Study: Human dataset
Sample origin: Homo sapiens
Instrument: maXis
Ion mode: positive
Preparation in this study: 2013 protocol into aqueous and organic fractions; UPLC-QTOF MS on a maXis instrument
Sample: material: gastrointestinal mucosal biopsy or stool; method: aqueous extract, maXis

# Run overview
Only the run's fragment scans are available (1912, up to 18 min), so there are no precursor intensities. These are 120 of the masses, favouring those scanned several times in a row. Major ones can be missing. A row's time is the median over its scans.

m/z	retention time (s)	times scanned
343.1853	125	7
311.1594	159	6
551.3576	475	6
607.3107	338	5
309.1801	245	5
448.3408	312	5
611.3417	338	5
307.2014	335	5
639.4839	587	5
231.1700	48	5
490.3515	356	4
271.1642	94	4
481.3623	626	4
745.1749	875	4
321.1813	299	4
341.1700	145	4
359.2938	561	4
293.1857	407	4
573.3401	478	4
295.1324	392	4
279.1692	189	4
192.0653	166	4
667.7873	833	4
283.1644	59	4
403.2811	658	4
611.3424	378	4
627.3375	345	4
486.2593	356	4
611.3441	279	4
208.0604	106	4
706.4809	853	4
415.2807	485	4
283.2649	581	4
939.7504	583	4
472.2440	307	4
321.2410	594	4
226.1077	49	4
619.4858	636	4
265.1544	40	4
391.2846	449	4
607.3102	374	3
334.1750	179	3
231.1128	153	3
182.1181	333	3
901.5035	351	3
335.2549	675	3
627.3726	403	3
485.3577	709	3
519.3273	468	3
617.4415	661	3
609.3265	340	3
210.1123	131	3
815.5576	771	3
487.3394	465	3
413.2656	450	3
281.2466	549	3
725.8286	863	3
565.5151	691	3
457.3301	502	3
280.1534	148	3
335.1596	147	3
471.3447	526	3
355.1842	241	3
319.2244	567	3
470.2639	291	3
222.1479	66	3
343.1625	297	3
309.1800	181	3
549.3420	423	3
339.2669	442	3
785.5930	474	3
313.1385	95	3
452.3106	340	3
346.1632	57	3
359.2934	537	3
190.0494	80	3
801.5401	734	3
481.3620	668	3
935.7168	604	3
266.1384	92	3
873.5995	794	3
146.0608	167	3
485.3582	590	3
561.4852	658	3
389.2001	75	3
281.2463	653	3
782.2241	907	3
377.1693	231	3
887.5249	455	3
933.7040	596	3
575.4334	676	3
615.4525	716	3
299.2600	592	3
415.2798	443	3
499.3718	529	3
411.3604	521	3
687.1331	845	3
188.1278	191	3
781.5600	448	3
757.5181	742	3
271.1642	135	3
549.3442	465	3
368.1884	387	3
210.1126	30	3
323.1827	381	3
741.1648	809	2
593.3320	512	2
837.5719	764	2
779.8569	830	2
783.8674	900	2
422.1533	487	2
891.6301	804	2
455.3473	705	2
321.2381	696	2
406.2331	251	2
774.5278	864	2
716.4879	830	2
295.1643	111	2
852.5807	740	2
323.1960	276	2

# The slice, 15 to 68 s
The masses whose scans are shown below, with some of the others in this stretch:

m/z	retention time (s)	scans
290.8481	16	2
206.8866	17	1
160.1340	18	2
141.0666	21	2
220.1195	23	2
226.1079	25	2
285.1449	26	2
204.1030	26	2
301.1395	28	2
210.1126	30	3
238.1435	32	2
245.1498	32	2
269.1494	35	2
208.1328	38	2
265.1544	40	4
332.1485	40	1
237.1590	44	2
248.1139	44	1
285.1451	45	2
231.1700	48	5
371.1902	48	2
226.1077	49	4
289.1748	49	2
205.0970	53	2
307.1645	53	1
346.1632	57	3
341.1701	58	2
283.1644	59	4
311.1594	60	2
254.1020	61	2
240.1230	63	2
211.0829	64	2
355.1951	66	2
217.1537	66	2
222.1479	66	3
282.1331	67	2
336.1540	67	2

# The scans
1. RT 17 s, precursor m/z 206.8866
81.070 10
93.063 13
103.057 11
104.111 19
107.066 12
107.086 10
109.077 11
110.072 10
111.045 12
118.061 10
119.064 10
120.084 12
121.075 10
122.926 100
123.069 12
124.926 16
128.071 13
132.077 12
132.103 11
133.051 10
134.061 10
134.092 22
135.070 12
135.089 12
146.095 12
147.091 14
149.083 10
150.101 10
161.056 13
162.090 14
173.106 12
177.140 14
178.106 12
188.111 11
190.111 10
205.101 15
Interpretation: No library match. No confident formula.

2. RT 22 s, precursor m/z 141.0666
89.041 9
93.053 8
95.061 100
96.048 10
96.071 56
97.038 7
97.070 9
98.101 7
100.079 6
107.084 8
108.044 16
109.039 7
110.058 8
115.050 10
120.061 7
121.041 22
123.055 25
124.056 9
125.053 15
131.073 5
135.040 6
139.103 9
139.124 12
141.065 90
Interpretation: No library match. No confident formula. Losses from the precursor: H2O to 123.055, CH2O2 to 95.061. By mass alone: 115.050 C4H7N2O2+, 109.039 C5H5N2O+, 95.061 C5H7N2+.

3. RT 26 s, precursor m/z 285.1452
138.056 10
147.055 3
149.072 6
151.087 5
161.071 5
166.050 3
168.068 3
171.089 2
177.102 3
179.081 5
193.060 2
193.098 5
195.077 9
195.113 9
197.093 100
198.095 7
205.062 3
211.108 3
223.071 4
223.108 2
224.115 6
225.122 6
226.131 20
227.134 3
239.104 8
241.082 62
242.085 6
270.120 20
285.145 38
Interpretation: C13H20N2O5, [M+H]+: Palythene or an isomer (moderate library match). CC=CNC1=C(OC)C(=NCC(=O)O)CC(O)(CO)C1 Ambiguous: CCC=NC1=C(OC)C(=NCC(=O)O)CC(O)(CO)C1 fits too. Compound class: Organic acids and derivatives > Carboxylic acids and derivatives.
Peak formulas, by exact mass: 138.056: C7H8NO2+ (loss of C6H13NO3) | 179.081: C9H11N2O2+ (loss of C4H10O3) | 195.113: C10H15N2O2+ (loss of C3H6O3) | 197.093: C9H13N2O3+ (loss of C4H8O2) | 226.131: C11H18N2O3+• | 239.104: C11H15N2O4+ (loss of C2H6O) | 241.082: C10H13N2O5+ (loss of C3H8) | 270.120: C12H18N2O5+• | 285.145: C13H21N2O5+ (precursor)

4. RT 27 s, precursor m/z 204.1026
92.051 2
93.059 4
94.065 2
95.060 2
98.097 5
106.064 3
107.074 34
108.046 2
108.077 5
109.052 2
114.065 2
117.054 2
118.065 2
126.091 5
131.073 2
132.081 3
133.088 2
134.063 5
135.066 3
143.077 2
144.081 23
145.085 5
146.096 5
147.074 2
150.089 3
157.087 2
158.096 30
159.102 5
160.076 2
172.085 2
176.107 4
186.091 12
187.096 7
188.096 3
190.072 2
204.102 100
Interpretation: Ion formula C12H14NO2+; adduct and structure open.
Ranked candidates for C12H13NO2 [M+H]+: Cc1ccc(Cc2ccc(CO)o2)cn1 (in silico) 11% | something else 89%
Peak formulas, by exact mass: 94.065: C6H8N+ (loss of C6H6O2) | 107.074: C7H9N+• | 118.065: C8H8N+ (loss of C4H6O2) | 132.081: C9H10N+ (loss of C3H4O2) | 144.081: C10H10N+ (loss of C2H4O2) | 146.096: C10H12N+ (loss of C2H2O2) | 158.096: C11H12N+ (loss of CH2O2) | 160.076: C10H10NO+ (loss of C2H4O) | 176.107: C11H14NO+ (loss of CO) | 186.091: C12H12NO+ (loss of H2O) | 204.102: C12H14NO2+ (precursor)

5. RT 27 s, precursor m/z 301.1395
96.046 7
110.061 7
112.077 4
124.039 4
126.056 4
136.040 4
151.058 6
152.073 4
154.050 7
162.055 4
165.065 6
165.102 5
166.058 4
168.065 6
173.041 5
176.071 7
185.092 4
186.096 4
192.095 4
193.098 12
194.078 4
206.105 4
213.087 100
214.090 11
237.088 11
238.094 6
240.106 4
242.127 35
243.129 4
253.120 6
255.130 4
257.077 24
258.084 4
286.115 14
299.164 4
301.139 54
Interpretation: Ion C13H21N2O6+, likely [M+H]+ of C13H20N2O6; structure open. Class: Carboxylic acids and derivatives.
Peak formulas, by exact mass: 110.061: C6H8NO+ (loss of C7H13NO5) | 126.056: C6H8NO2+ (loss of C7H13NO4) | 136.040: C7H6NO2+ (loss of C6H15NO4) | 154.050: C7H8NO3+ (loss of C6H13NO3) | 162.055: C9H8NO2+ | 165.065: C8H9N2O2+ (loss of C5H12O4) | 165.102: C9H13N2O+ (loss of C4H8O5) | 168.065: C8H10NO3+ (loss of C5H11NO3) | 176.071: C10H10NO2+ | 185.092: C8H13N2O3+ (loss of C5H8O3) | 193.098: C10H13N2O2+ (loss of C3H8O4) | 213.087: C9H13N2O4+ (loss of C4H8O2) | 237.088: C11H13N2O4+ | 242.127: C11H18N2O4+• | 253.120: C12H17N2O4+ (loss of CH4O2) | 257.077: C10H13N2O6+ (loss of C3H8) | 286.115: C12H18N2O6+• | 301.139: C13H21N2O6+ (precursor)

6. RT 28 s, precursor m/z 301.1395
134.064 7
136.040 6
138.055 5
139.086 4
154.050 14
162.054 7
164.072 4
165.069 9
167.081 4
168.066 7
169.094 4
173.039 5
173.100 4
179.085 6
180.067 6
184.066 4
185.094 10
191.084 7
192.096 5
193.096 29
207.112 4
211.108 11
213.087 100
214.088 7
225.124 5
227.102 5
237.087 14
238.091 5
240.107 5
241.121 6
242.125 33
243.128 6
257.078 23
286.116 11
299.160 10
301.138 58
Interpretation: Ion C13H21N2O6+, likely [M+H]+ of C13H20N2O6; structure open. Class: Carboxylic acids and derivatives.
Peak formulas, by exact mass: 138.055: C7H8NO2+ (loss of C6H13NO4) | 139.086: C7H11N2O+ (loss of C6H10O5) | 154.050: C7H8NO3+ (loss of C6H13NO3) | 162.054: C9H8NO2+ | 167.081: C8H11N2O2+ (loss of C5H10O4) | 168.066: C8H10NO3+ (loss of C5H11NO3) | 207.112: C11H15N2O2+ (loss of C2H6O4) | 211.108: C10H15N2O3+ (loss of C3H6O3) | 213.087: C9H13N2O4+ (loss of C4H8O2) | 225.124: C11H17N2O3+ (loss of C2H4O3) | 227.102: C10H15N2O4+ (loss of C3H6O2) | 237.087: C11H13N2O4+ | 242.125: C11H18N2O4+• | 257.078: C10H13N2O6+ (loss of C3H8) | 286.116: C12H18N2O6+• | 301.138: C13H21N2O6+ (precursor)

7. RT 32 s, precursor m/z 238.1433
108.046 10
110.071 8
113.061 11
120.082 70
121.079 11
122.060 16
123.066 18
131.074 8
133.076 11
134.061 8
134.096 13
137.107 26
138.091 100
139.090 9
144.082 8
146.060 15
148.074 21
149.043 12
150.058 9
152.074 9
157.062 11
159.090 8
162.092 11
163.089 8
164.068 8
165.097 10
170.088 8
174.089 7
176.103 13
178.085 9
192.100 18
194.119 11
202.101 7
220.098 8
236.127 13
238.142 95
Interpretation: Ion formula C13H20NO3+; adduct and structure open.
Ranked candidates: 3-tigloyloxy-6-(2'-hydroxy)-tropane, CC=C(C)C(=O)OC1CC2C(O)C(O)C(C1)N2C as [M+H-H2O]+ 14% | 7-Angelylretronecine, CC=C(C)C(=O)OC1CCN2CC=C(CO)C12 as [M+H]+ 5% | something else 81%
Peak formulas, by exact mass: 120.082: C8H10N+ (loss of C5H10O3) | 122.060: C7H8NO+ (loss of C6H12O2) | 134.096: C9H12N+ (loss of C4H8O3) | 138.091: C8H12NO+ (loss of C5H8O2) | 162.092: C10H12NO+ (loss of C3H8O2) | 238.142: C13H20NO3+ (precursor)

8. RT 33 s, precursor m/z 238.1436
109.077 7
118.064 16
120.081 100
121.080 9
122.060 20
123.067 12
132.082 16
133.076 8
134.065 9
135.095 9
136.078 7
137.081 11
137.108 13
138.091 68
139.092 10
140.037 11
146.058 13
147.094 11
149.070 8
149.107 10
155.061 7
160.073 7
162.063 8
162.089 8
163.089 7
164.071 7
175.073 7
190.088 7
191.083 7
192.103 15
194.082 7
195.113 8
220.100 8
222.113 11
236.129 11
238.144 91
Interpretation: Ion formula C13H20NO3+; adduct and structure open.
Peak formulas, by exact mass: 120.081: C8H10N+ (loss of C5H10O3) | 122.060: C7H8NO+ (loss of C6H12O2) | 132.082: C9H10N+ (loss of C4H10O3) | 138.091: C8H12NO+ (loss of C5H8O2) | 164.071: C9H10NO2+ (loss of C4H10O) | 194.082: C10H12NO3+ (loss of C3H8) | 222.113: C12H16NO3+ (loss of CH4) | 238.144: C13H20NO3+ (precursor)

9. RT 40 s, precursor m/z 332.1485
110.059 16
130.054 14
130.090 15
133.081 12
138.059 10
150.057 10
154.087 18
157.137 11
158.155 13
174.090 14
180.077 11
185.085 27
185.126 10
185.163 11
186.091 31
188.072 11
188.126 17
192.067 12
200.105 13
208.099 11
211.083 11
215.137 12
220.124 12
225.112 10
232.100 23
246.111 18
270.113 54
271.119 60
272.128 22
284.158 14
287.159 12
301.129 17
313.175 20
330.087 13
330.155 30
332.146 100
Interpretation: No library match. No confident formula. Losses from the precursor: C2H4O2 to 272.128, C6H10O4 to 186.091.

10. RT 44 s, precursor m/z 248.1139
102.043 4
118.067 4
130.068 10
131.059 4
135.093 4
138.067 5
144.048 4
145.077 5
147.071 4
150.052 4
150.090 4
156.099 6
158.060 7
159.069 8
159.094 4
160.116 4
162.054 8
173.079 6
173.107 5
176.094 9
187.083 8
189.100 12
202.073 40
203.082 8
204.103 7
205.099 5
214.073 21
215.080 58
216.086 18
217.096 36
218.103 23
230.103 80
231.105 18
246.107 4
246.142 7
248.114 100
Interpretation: Formula C11H13N5O2 ([M+H]+), rings plus double bonds: 8. No structure assigned.
Peak formulas, by exact mass: 150.090: C9H12NO+ (loss of C2H2N4O) | 162.054: C7H6N4O+• | 176.094: C10H12N2O+• | 189.100: C9H11N5+• | 202.073: C9H8N5O+ (loss of C2H6O) | 214.073: C10H8N5O+ | 215.080: C10H9N5O+• | 217.096: C10H11N5O+• | 218.103: C10H12N5O+ (loss of CH2O) | 230.103: C11H12N5O+ (loss of H2O)

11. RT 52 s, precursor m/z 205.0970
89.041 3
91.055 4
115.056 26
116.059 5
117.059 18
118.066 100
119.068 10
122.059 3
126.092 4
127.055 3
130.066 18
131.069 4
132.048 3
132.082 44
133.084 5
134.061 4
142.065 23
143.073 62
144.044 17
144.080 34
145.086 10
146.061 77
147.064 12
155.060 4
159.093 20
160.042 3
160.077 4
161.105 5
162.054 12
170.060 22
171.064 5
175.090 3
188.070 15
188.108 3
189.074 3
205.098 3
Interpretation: Tentative: Tryptophan (C11H12N2O2, [M+H]+), [nH]1cc(CC(N)C(=O)O)c2ccccc12, or a close isomer. Class: Indoles and derivatives.
Peak formulas, by exact mass: 91.055: C7H7+ (loss of C4H6N2O2) | 118.066: C8H8N+ (loss of C3H5NO2) | 127.055: C10H7+ (loss of CH6N2O2) | 130.066: C9H8N+ (loss of C2H5NO2) | 132.082: C9H10N+ (loss of C2H3NO2) | 142.065: C10H8N+ (loss of CH5NO2) | 143.073: C10H9N+• | 144.080: C10H10N+ (loss of CH3NO2) | 146.061: C9H8NO+ (loss of C2H5NO) | 170.060: C11H8NO+ (loss of H2O + NH3) | 188.070: C11H10NO2+ (loss of NH3) | 205.098: C11H13N2O2+ (precursor)

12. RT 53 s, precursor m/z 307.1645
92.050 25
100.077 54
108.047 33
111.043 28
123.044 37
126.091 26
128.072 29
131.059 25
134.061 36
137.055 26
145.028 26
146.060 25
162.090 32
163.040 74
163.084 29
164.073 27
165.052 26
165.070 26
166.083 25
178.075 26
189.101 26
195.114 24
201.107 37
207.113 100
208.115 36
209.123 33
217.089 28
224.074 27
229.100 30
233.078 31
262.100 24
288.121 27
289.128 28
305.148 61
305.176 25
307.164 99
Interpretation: Best ion formula, uncertain: C16H23N2O4+.

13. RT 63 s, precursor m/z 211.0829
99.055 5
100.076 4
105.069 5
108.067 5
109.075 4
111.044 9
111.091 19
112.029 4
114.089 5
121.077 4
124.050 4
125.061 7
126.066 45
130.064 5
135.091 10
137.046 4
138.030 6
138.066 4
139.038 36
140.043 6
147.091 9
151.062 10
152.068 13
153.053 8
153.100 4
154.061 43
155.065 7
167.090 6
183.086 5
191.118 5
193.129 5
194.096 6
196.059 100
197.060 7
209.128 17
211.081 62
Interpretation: Ion formula C8H11N4O3+; adduct and structure open. Class: Imidazopyrimidines.
Peak formulas, by exact mass: 99.055: C4H7N2O+ (loss of C4H4N2O2) | 100.076: C5H10NO+ (loss of C3HN3O2) | 111.044: C6H7O2+ (loss of C2H4N4O) | 124.050: C5H6N3O+ (loss of C3H5NO2) | 126.066: C5H8N3O+ (loss of C3H3NO2) | 137.046: C5H5N4O+ (loss of C3H6O2) | 138.030: C5H4N3O2+ (loss of C3H7NO) | 138.066: C6H8N3O+ (loss of C2H3NO2) | 152.068: C6H8N4O+• | 154.061: C6H8N3O2+ (loss of C2H3NO) | 196.059: C7H8N4O3+• | 211.081: C8H11N4O3+ (precursor)

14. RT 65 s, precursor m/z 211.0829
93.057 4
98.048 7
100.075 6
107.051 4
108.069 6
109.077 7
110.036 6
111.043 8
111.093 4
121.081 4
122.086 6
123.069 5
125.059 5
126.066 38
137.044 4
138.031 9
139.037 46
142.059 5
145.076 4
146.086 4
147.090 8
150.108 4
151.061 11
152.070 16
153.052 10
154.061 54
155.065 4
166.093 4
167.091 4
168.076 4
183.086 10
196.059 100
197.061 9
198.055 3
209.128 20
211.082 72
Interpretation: Ion formula C8H11N4O3+; adduct and structure open. Class: Imidazopyrimidines.
Peak formulas, by exact mass: 100.075: C5H10NO+ (loss of C3HN3O2) | 109.077: C6H9N2+ (loss of C2H2N2O3) | 126.066: C5H8N3O+ (loss of C3H3NO2) | 139.037: C5H5N3O2+• | 151.061: C6H7N4O+ (loss of C2H4O2) | 154.061: C6H8N3O2+ (loss of C2H3NO) | 168.076: C7H10N3O2+ (loss of HNCO) | 196.059: C7H8N4O3+• | 211.082: C8H11N4O3+ (precursor)

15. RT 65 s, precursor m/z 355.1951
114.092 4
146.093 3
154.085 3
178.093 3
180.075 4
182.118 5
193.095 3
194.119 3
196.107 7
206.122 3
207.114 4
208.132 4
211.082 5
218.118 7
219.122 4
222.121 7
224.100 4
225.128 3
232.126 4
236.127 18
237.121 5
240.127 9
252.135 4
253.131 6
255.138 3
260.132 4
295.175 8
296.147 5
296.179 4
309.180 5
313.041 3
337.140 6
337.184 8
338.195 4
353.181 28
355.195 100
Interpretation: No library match. Formula candidates: C16H27N4O5+ 0.36. Losses from the precursor: C2H4O2 to 295.175. By mass alone: 114.092 C6H12NO+.

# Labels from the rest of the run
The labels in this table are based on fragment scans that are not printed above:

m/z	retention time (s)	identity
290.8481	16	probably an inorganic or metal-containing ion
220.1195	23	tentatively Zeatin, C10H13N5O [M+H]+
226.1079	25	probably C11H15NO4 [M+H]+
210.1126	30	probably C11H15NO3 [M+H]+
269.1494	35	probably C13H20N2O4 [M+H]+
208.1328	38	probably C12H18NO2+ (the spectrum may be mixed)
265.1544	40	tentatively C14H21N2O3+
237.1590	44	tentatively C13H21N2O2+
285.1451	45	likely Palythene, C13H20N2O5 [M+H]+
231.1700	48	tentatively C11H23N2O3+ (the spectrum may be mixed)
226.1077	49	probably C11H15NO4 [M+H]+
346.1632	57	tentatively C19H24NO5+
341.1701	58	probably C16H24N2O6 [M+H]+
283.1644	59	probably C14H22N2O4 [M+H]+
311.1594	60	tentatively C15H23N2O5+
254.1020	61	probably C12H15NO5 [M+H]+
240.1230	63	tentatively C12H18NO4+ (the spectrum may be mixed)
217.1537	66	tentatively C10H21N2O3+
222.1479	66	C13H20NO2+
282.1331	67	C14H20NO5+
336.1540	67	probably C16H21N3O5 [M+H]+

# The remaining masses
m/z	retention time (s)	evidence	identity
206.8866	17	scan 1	unknown
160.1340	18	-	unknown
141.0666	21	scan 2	unknown
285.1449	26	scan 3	tentatively Palythene or an isomer, C13H20N2O5 [M+H]+
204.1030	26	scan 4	C12H14NO2+
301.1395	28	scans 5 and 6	probably C13H20N2O6 [M+H]+
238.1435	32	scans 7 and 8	C13H20NO3+
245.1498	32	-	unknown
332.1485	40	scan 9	unknown
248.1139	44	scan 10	probably C11H13N5O2 [M+H]+
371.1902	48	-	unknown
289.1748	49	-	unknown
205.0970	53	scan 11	tentatively Tryptophan or an isomer, C11H12N2O2 [M+H]+
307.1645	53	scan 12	tentatively C16H23N2O4+
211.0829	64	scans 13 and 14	C8H11N4O3+
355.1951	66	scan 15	unknown